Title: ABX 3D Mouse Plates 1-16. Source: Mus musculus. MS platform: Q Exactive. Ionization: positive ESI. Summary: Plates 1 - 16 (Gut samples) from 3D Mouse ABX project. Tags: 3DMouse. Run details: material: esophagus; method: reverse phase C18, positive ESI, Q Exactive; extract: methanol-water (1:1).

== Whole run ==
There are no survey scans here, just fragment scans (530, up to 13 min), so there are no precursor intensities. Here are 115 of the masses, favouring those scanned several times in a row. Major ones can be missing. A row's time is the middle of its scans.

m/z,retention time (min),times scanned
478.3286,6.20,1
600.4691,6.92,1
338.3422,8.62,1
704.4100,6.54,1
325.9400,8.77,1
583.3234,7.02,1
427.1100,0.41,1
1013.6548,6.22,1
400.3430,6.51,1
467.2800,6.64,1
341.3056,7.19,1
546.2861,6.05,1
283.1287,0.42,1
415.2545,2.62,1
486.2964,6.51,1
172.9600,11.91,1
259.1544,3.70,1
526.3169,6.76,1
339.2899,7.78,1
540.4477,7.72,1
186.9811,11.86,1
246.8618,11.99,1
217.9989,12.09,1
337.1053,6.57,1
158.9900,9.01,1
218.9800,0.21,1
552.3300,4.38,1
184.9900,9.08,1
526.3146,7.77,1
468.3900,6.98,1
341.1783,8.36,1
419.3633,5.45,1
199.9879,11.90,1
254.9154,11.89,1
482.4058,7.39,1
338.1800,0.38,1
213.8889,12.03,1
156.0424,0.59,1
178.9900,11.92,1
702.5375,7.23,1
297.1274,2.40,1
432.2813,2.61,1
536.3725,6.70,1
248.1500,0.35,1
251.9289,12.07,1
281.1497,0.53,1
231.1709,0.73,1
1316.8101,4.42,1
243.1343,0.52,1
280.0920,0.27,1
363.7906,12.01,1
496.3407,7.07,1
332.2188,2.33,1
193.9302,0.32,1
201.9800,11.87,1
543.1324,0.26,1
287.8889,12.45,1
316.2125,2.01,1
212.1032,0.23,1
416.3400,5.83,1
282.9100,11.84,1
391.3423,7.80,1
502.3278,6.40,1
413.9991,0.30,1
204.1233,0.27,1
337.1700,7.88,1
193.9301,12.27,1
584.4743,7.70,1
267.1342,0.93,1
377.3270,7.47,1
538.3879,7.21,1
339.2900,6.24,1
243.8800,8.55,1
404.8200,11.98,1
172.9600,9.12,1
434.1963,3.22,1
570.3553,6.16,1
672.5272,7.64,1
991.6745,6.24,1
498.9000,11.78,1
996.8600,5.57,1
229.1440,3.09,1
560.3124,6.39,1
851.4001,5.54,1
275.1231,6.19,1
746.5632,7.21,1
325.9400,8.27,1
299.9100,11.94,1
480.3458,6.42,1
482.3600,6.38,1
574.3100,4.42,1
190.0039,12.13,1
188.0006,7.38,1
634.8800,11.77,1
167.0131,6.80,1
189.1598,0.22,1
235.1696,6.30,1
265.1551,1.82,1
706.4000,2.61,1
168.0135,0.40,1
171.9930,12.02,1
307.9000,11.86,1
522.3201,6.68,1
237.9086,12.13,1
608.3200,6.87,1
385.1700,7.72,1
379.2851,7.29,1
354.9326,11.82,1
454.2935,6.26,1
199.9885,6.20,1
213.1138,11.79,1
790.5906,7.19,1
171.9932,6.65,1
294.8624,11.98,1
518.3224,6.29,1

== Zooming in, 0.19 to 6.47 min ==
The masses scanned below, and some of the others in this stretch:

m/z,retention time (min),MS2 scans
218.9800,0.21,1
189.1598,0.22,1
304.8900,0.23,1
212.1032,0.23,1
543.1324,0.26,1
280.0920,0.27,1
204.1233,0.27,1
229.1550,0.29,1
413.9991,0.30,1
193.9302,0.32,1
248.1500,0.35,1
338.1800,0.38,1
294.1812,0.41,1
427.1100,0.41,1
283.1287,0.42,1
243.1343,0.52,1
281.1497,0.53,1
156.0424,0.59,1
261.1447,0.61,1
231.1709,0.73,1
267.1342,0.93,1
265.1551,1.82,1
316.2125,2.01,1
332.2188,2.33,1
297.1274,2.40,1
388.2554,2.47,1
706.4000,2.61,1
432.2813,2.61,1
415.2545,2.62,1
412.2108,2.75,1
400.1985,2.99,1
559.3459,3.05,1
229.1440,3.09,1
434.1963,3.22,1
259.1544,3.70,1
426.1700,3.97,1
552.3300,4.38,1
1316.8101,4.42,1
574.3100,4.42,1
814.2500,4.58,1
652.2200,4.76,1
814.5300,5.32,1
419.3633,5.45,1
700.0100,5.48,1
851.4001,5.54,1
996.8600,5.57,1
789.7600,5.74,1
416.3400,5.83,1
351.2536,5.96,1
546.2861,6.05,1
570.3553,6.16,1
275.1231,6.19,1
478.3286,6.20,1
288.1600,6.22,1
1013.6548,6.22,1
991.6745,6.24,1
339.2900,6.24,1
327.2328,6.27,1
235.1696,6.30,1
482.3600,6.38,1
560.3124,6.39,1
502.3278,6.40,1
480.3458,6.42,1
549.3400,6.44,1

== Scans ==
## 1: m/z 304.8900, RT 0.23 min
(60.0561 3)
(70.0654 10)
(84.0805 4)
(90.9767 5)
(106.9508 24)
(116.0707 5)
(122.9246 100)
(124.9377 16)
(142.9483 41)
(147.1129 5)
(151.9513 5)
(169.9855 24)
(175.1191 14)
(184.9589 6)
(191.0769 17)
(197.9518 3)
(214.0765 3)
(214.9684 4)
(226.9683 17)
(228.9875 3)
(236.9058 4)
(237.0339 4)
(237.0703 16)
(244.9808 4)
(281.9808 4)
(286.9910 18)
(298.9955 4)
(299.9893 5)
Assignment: Likely inorganic or metal-containing ion.

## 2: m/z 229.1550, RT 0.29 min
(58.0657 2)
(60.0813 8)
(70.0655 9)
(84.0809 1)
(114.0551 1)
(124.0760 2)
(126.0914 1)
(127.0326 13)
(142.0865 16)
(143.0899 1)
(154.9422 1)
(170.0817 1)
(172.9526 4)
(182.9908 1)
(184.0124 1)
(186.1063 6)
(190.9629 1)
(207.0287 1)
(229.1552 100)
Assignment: Ion formula C11H21N2O3+; adduct and structure open.

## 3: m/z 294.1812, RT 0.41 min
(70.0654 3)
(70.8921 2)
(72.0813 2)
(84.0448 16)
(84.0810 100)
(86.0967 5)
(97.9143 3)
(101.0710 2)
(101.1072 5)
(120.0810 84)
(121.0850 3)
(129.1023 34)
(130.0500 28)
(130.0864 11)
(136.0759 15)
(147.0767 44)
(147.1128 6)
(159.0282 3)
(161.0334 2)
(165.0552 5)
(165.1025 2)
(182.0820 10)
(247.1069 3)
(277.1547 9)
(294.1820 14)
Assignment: Likely formula C15H23N3O3 ([M+H]+, ion C15H24N3O3+). Likely class: Carboxylic acids and derivatives.
Structure candidates for C15H23N3O3 [M+H]+, most likely first: phenylalanyllysine, NCCCCC(NC(=O)C(N)Cc1ccccc1)C(=O)O 0.39; Lysylphenylalanine, NCCCCC(N)C(=O)NC(Cc1ccccc1)C(=O)O 0.25; NC(CCCCNC(=O)C(N)Cc1ccccc1)C(=O)O 0.03; none of these 0.33

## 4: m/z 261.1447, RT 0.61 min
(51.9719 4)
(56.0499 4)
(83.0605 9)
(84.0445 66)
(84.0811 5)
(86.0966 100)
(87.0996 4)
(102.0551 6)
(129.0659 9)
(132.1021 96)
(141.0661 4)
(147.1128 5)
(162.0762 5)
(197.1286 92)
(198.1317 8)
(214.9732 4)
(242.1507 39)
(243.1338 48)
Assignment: Assigned product ions: 132.1021 C6H14NO2+, 86.0966 C5H12N+. Likely formula C11H20N2O5 ([M+H]+, ion C11H21N2O5+). Likely class: Carboxylic acids and derivatives.
Structure candidates for C11H20N2O5 [M+H]+, most likely first: glutamylisoleucine, CCC(C)C(NC(=O)C(N)CCC(=O)O)C(=O)O 0.43; Glu-Leu, CC(C)CC(NC(=O)C(N)CCC(=O)O)C(=O)O 0.03; gamma-Glu-Ile, CCC(C)C(NC(=O)CCC(N)C(=O)O)C(=O)O 0.03; none of these 0.51

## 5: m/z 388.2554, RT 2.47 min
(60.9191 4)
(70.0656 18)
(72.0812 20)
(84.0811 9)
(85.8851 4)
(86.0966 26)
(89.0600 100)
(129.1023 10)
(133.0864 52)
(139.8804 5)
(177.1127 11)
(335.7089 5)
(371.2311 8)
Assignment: Ion formula C16H38NO9+; adduct and structure open. Likely class: Organooxygen compounds.

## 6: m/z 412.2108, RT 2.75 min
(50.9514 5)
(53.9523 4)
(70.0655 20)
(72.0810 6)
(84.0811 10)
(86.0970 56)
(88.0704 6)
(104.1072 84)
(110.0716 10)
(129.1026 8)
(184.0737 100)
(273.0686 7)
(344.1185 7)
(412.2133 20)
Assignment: Likely formula C17H34NO8P ([M+H]+, ion C17H35NO8P+).

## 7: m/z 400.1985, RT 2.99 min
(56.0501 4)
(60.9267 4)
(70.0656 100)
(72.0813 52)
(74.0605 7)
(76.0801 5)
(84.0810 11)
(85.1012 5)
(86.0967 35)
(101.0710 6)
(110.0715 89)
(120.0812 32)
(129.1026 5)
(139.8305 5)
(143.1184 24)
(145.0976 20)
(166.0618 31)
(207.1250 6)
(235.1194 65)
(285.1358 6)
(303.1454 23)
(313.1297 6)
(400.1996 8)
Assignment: Fragments: 110.0715 C5H8N3+, 70.0656 C4H8N+. Likely formula C20H25N5O4 ([M+H]+, ion C20H26N5O4+). Likely class: Polypeptides.
Structure candidates for C20H25N5O4 [M+H]+, most likely first: O=C(O)C(Cc1ccccc1)NC(=O)C(Cc1cnc[nH]1)NC(=O)C1CCCN1 0.56; none of these 0.44

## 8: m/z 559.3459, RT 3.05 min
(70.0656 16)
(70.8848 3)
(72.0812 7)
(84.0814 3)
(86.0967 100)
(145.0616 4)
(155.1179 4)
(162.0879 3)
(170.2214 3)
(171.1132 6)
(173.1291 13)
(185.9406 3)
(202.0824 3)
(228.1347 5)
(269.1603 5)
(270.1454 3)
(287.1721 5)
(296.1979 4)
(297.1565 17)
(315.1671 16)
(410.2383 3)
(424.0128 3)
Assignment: Likely formula C25H46N6O8 ([M+H]+, ion C25H47N6O8+). Likely class: Carboxylic acids and derivatives.

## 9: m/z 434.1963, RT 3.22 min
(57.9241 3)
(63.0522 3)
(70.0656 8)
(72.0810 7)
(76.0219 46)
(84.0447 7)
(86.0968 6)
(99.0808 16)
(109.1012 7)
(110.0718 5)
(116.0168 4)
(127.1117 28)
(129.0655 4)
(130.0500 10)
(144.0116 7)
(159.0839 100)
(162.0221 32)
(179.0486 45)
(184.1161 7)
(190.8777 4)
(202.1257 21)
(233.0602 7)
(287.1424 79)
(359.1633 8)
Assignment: Likely formula C18H31N3O7S ([M+H]+, ion C18H32N3O7S+). Likely class: Carboxylic acids and derivatives.
Structure candidates for C18H31N3O7S [M+H]+, most likely first: CCCCCC(=O)CCSCC(NC(=O)CCC(N)C(=O)O)C(=O)NCC(=O)O (in silico) 0.21; none of these 0.79

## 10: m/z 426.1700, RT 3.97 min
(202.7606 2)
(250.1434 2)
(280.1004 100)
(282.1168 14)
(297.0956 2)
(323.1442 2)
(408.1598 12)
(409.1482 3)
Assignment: Mass differences fit H2O to 408.1598. Peaks explained: 282.1168 C14H20NO3S+, 280.1004 C14H18NO3S+. Tentative composition C19H28N3O6S+.
Structure candidates for C19H27N3O6S [M+H]+, most likely first: NC(CCC(=O)NC(CSCCCc1ccccc1)C(=O)NCC(=O)O)C(=O)O 0.18; none of these 0.82

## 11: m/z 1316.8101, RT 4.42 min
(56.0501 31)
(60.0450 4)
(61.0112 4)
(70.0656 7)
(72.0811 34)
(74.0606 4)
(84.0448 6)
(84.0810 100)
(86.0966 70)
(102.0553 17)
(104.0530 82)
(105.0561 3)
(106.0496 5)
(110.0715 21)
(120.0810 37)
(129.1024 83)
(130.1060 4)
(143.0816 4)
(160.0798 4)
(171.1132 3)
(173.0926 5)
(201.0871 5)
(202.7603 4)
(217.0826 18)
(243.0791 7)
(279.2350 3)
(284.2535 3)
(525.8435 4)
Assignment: By mass alone: 129.1024 C6H13N2O+, 120.0810 C8H10N+, 86.0966 C5H12N+, 84.0810 C5H10N+, 72.0811 C4H10N+. Commonly read as 120.0810 (phenylalanine immonium), 86.0966 (leucine or isoleucine immonium), 84.0810 (lysine or pipecolate immonium), though other structures fit. No confident formula. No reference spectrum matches.

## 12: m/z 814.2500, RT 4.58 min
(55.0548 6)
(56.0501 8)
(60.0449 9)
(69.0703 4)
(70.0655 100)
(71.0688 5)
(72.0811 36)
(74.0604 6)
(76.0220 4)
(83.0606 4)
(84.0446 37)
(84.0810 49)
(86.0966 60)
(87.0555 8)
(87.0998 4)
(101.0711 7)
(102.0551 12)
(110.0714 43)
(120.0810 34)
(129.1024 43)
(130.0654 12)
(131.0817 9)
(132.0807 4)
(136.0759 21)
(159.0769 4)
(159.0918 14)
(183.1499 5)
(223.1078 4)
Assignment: By mass alone: 129.1024 C6H13N2O+, 110.0714 C5H8N3+, 86.0966 C5H12N+, 84.0810 C5H10N+, 70.0655 C4H8N+. Commonly read as 110.0714 (histidine immonium), 86.0966 (leucine or isoleucine immonium), 84.0810 (lysine or pipecolate immonium), though other structures fit. No confident formula. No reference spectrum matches.

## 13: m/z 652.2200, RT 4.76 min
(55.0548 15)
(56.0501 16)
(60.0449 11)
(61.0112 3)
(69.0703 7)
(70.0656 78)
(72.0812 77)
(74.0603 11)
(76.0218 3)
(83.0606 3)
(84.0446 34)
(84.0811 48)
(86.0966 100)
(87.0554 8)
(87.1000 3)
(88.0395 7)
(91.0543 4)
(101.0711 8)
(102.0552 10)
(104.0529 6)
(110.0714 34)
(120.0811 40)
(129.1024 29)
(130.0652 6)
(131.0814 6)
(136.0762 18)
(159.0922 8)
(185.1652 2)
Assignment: By mass alone: 120.0811 C8H10N+, 86.0966 C5H12N+, 84.0811 C5H10N+, 72.0812 C4H10N+, 70.0656 C4H8N+. Commonly read as 120.0811 (phenylalanine immonium), 86.0966 (leucine or isoleucine immonium), 84.0811 (lysine or pipecolate immonium), though other structures fit. Tentative formulas, best first: C25H38N3O17+, score 0.30. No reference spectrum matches.

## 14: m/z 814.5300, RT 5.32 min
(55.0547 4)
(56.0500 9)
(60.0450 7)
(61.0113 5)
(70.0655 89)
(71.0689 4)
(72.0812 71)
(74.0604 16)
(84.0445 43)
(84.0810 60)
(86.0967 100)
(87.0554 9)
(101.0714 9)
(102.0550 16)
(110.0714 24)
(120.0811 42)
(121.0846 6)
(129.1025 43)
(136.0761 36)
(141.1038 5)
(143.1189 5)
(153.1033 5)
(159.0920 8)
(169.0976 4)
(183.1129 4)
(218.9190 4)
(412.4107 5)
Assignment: By mass alone: 129.1025 C6H13N2O+, 86.0967 C5H12N+, 84.0810 C5H10N+, 72.0812 C4H10N+, 70.0655 C4H8N+. Commonly read as 86.0967 (leucine or isoleucine immonium), 84.0810 (lysine or pipecolate immonium), 70.0655 (proline immonium), though other structures fit. No confident formula. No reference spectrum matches.

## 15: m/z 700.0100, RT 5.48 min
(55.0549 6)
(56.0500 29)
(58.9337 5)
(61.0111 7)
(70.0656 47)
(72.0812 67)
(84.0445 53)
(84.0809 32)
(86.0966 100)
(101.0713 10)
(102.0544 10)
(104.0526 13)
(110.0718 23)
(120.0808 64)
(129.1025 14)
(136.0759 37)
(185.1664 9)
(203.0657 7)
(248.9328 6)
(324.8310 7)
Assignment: By mass alone: 120.0808 C8H10N+, 86.0966 C5H12N+, 84.0445 C4H6NO+, 72.0812 C4H10N+, 70.0656 C4H8N+. Commonly read as 120.0808 (phenylalanine immonium), 86.0966 (leucine or isoleucine immonium), 84.0445 (glutamate or glutamine fragment), though other structures fit. No confident formula. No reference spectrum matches.

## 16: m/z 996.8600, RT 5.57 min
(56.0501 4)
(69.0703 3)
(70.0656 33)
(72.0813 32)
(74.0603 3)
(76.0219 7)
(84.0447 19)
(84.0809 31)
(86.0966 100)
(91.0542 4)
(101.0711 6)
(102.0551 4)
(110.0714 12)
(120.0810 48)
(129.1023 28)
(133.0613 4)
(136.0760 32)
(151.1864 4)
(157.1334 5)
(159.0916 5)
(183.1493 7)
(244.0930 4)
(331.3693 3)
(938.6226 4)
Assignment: By mass alone: 136.0760 C8H10NO+, 120.0810 C8H10N+, 86.0966 C5H12N+, 72.0813 C4H10N+, 70.0656 C4H8N+. Commonly read as 136.0760 (tyrosine immonium), 120.0810 (phenylalanine immonium), 86.0966 (leucine or isoleucine immonium), though other structures fit. No confident formula. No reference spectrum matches.

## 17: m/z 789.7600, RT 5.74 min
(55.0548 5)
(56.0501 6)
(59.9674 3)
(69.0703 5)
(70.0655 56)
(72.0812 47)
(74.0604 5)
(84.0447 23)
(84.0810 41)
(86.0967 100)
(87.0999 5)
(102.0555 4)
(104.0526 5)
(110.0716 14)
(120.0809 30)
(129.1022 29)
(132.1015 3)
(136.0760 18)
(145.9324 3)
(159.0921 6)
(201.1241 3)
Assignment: By mass alone: 120.0809 C8H10N+, 86.0967 C5H12N+, 84.0810 C5H10N+, 72.0812 C4H10N+, 70.0655 C4H8N+. Commonly read as 120.0809 (phenylalanine immonium), 86.0967 (leucine or isoleucine immonium), 84.0810 (lysine or pipecolate immonium), though other structures fit. No confident formula. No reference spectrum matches.

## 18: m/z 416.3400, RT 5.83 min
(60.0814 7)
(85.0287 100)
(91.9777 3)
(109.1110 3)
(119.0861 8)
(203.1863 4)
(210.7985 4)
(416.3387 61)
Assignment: Assigned product ions: 119.0861 C9H11+, 85.0287 C4H5O2+, 60.0814 C3H10N+. Ion formula C23H46NO5+; adduct and structure open. Likely class: Fatty Acyls.

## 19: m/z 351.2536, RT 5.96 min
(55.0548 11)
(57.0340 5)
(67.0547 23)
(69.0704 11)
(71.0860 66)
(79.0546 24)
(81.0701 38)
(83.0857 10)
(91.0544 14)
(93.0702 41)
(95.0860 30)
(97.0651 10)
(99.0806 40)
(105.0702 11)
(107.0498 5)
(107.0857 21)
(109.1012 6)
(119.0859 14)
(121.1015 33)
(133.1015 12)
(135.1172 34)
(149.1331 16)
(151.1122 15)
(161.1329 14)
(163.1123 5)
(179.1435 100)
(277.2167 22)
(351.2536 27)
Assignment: Peaks explained: 179.1435 C12H19O+, 71.0860 C5H11+. Ion formula C21H35O4+; adduct and structure open.

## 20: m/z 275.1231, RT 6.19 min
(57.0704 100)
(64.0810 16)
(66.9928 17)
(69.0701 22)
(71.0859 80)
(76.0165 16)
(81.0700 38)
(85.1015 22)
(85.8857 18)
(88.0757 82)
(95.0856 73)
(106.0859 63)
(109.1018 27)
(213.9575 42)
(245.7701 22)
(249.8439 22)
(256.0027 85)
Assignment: By mass alone: 106.0859 C4H12NO2+, 95.0856 C7H11+, 88.0757 C4H10NO+, 71.0859 C5H11+, 57.0704 C4H9+. No confident formula. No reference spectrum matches.

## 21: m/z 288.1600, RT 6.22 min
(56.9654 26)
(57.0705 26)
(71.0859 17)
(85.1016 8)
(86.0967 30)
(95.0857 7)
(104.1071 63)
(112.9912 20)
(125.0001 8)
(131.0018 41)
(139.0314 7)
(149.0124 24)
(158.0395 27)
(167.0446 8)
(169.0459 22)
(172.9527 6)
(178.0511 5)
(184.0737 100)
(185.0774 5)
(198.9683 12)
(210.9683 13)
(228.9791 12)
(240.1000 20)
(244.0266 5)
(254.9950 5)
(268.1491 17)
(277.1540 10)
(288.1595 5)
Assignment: By mass alone: 104.1071 C5H14NO+, 86.0967 C5H12N+, 85.1016 C6H13+, 71.0859 C5H11+, 57.0705 C4H9+. Commonly read as 104.1071 (choline), though other structures fit. No confident formula. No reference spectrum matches.

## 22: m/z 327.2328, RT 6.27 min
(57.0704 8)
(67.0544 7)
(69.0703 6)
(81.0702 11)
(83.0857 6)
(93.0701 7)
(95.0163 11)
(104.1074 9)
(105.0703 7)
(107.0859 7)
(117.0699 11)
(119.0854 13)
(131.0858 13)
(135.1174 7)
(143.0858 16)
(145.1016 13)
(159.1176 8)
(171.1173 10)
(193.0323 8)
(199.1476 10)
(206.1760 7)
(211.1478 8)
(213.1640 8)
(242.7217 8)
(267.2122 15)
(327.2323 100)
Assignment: Ion formula C22H31O2+; adduct and structure open.

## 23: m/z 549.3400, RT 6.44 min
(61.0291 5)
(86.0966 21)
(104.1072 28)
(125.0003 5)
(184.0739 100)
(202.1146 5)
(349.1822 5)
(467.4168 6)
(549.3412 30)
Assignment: By mass alone: 104.1072 C5H14NO+, 86.0966 C5H12N+, 61.0291 C2H5O2+. Commonly read as 104.1072 (choline), though other structures fit. No confident formula. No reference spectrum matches.

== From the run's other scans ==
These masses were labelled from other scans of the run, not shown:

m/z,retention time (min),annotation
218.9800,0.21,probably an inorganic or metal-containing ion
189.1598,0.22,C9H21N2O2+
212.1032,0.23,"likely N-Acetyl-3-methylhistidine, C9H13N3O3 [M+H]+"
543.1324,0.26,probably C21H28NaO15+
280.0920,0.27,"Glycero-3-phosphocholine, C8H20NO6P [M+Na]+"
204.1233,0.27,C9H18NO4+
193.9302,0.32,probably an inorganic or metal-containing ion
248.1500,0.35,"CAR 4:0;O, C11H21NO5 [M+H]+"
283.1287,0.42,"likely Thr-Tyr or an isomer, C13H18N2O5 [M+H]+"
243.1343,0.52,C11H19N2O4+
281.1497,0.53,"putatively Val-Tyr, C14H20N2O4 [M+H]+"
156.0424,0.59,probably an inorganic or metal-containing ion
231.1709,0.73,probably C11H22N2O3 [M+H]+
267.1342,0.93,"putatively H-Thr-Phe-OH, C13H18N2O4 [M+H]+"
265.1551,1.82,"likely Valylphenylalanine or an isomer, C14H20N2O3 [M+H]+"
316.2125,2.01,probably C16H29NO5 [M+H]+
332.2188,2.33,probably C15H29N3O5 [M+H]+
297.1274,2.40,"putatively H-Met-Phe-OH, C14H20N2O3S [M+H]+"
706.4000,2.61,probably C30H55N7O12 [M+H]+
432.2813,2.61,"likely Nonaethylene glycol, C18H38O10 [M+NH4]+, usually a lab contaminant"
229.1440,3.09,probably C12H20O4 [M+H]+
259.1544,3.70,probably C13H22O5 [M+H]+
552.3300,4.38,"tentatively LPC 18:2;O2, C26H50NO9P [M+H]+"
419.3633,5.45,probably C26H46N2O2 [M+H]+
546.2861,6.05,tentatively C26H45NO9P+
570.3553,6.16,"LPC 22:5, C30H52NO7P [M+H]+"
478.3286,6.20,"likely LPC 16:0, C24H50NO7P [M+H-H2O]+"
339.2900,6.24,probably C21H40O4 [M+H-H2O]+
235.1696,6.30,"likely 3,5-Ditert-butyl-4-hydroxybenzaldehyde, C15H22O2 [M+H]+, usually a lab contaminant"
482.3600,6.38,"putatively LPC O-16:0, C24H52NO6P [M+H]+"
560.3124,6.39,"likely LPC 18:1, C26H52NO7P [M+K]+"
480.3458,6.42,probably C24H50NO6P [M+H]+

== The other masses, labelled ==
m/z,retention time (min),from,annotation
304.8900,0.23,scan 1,probably an inorganic or metal-containing ion
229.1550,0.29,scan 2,C11H21N2O3+
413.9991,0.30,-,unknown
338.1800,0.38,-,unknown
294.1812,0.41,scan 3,probably C15H23N3O3 [M+H]+
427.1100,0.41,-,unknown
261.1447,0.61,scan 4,probably C11H20N2O5 [M+H]+
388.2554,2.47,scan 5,C16H38NO9+
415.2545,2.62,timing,"probably [M+H]+ of the molecule that gives 432.2813 (likely Nonaethylene glycol), usually a lab contaminant"
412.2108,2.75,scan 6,probably C17H34NO8P [M+H]+
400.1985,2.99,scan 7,probably C20H25N5O4 [M+H]+
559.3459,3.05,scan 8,probably C25H46N6O8 [M+H]+
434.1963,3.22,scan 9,probably C18H31N3O7S [M+H]+
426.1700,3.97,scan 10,tentatively C19H28N3O6S+
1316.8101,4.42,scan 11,unknown
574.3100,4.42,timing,probably [M+Na]+ of the molecule that gives 552.3300 (tentatively LPC 18:2;O2)
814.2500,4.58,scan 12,unknown
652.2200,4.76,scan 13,unknown
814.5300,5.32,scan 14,unknown
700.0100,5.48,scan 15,unknown
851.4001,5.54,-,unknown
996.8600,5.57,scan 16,unknown
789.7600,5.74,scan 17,unknown
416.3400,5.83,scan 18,C23H46NO5+
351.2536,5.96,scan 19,C21H35O4+
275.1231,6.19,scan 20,unknown
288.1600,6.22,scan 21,unknown
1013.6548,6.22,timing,probably [2M+Na]+ of the molecule that gives 478.3286 (likely LPC 16:0)
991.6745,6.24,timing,probably [2M+H]+ of the molecule that gives 478.3286 (likely LPC 16:0)
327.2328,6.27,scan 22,C22H31O2+
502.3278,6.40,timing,probably [M+Na]+ of the molecule that gives 480.3458 (C24H50NO6P)
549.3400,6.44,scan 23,unknown

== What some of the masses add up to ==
- At 2.61 min, 2 masses probably come from one molecule, likely Nonaethylene glycol (C18H38O10), usually a lab contaminant: 432.2813 [M+NH4]+ and 415.2545 [M+H]+.
- At 4.38 min, 2 masses probably come from one molecule, tentatively LPC 18:2;O2 (C26H50NO9P): 552.3300 [M+H]+ and 574.3100 [M+Na]+.
- At 6.20 min, 3 masses probably come from one molecule, likely LPC 16:0 (C24H50NO7P): 478.3286 [M+H-H2O]+, 991.6745 [2M+H]+ and 1013.6548 [2M+Na]+.
- At 6.42 min, 2 masses probably come from one molecule, C24H50NO6P: 480.3458 [M+H]+ and 502.3278 [M+Na]+.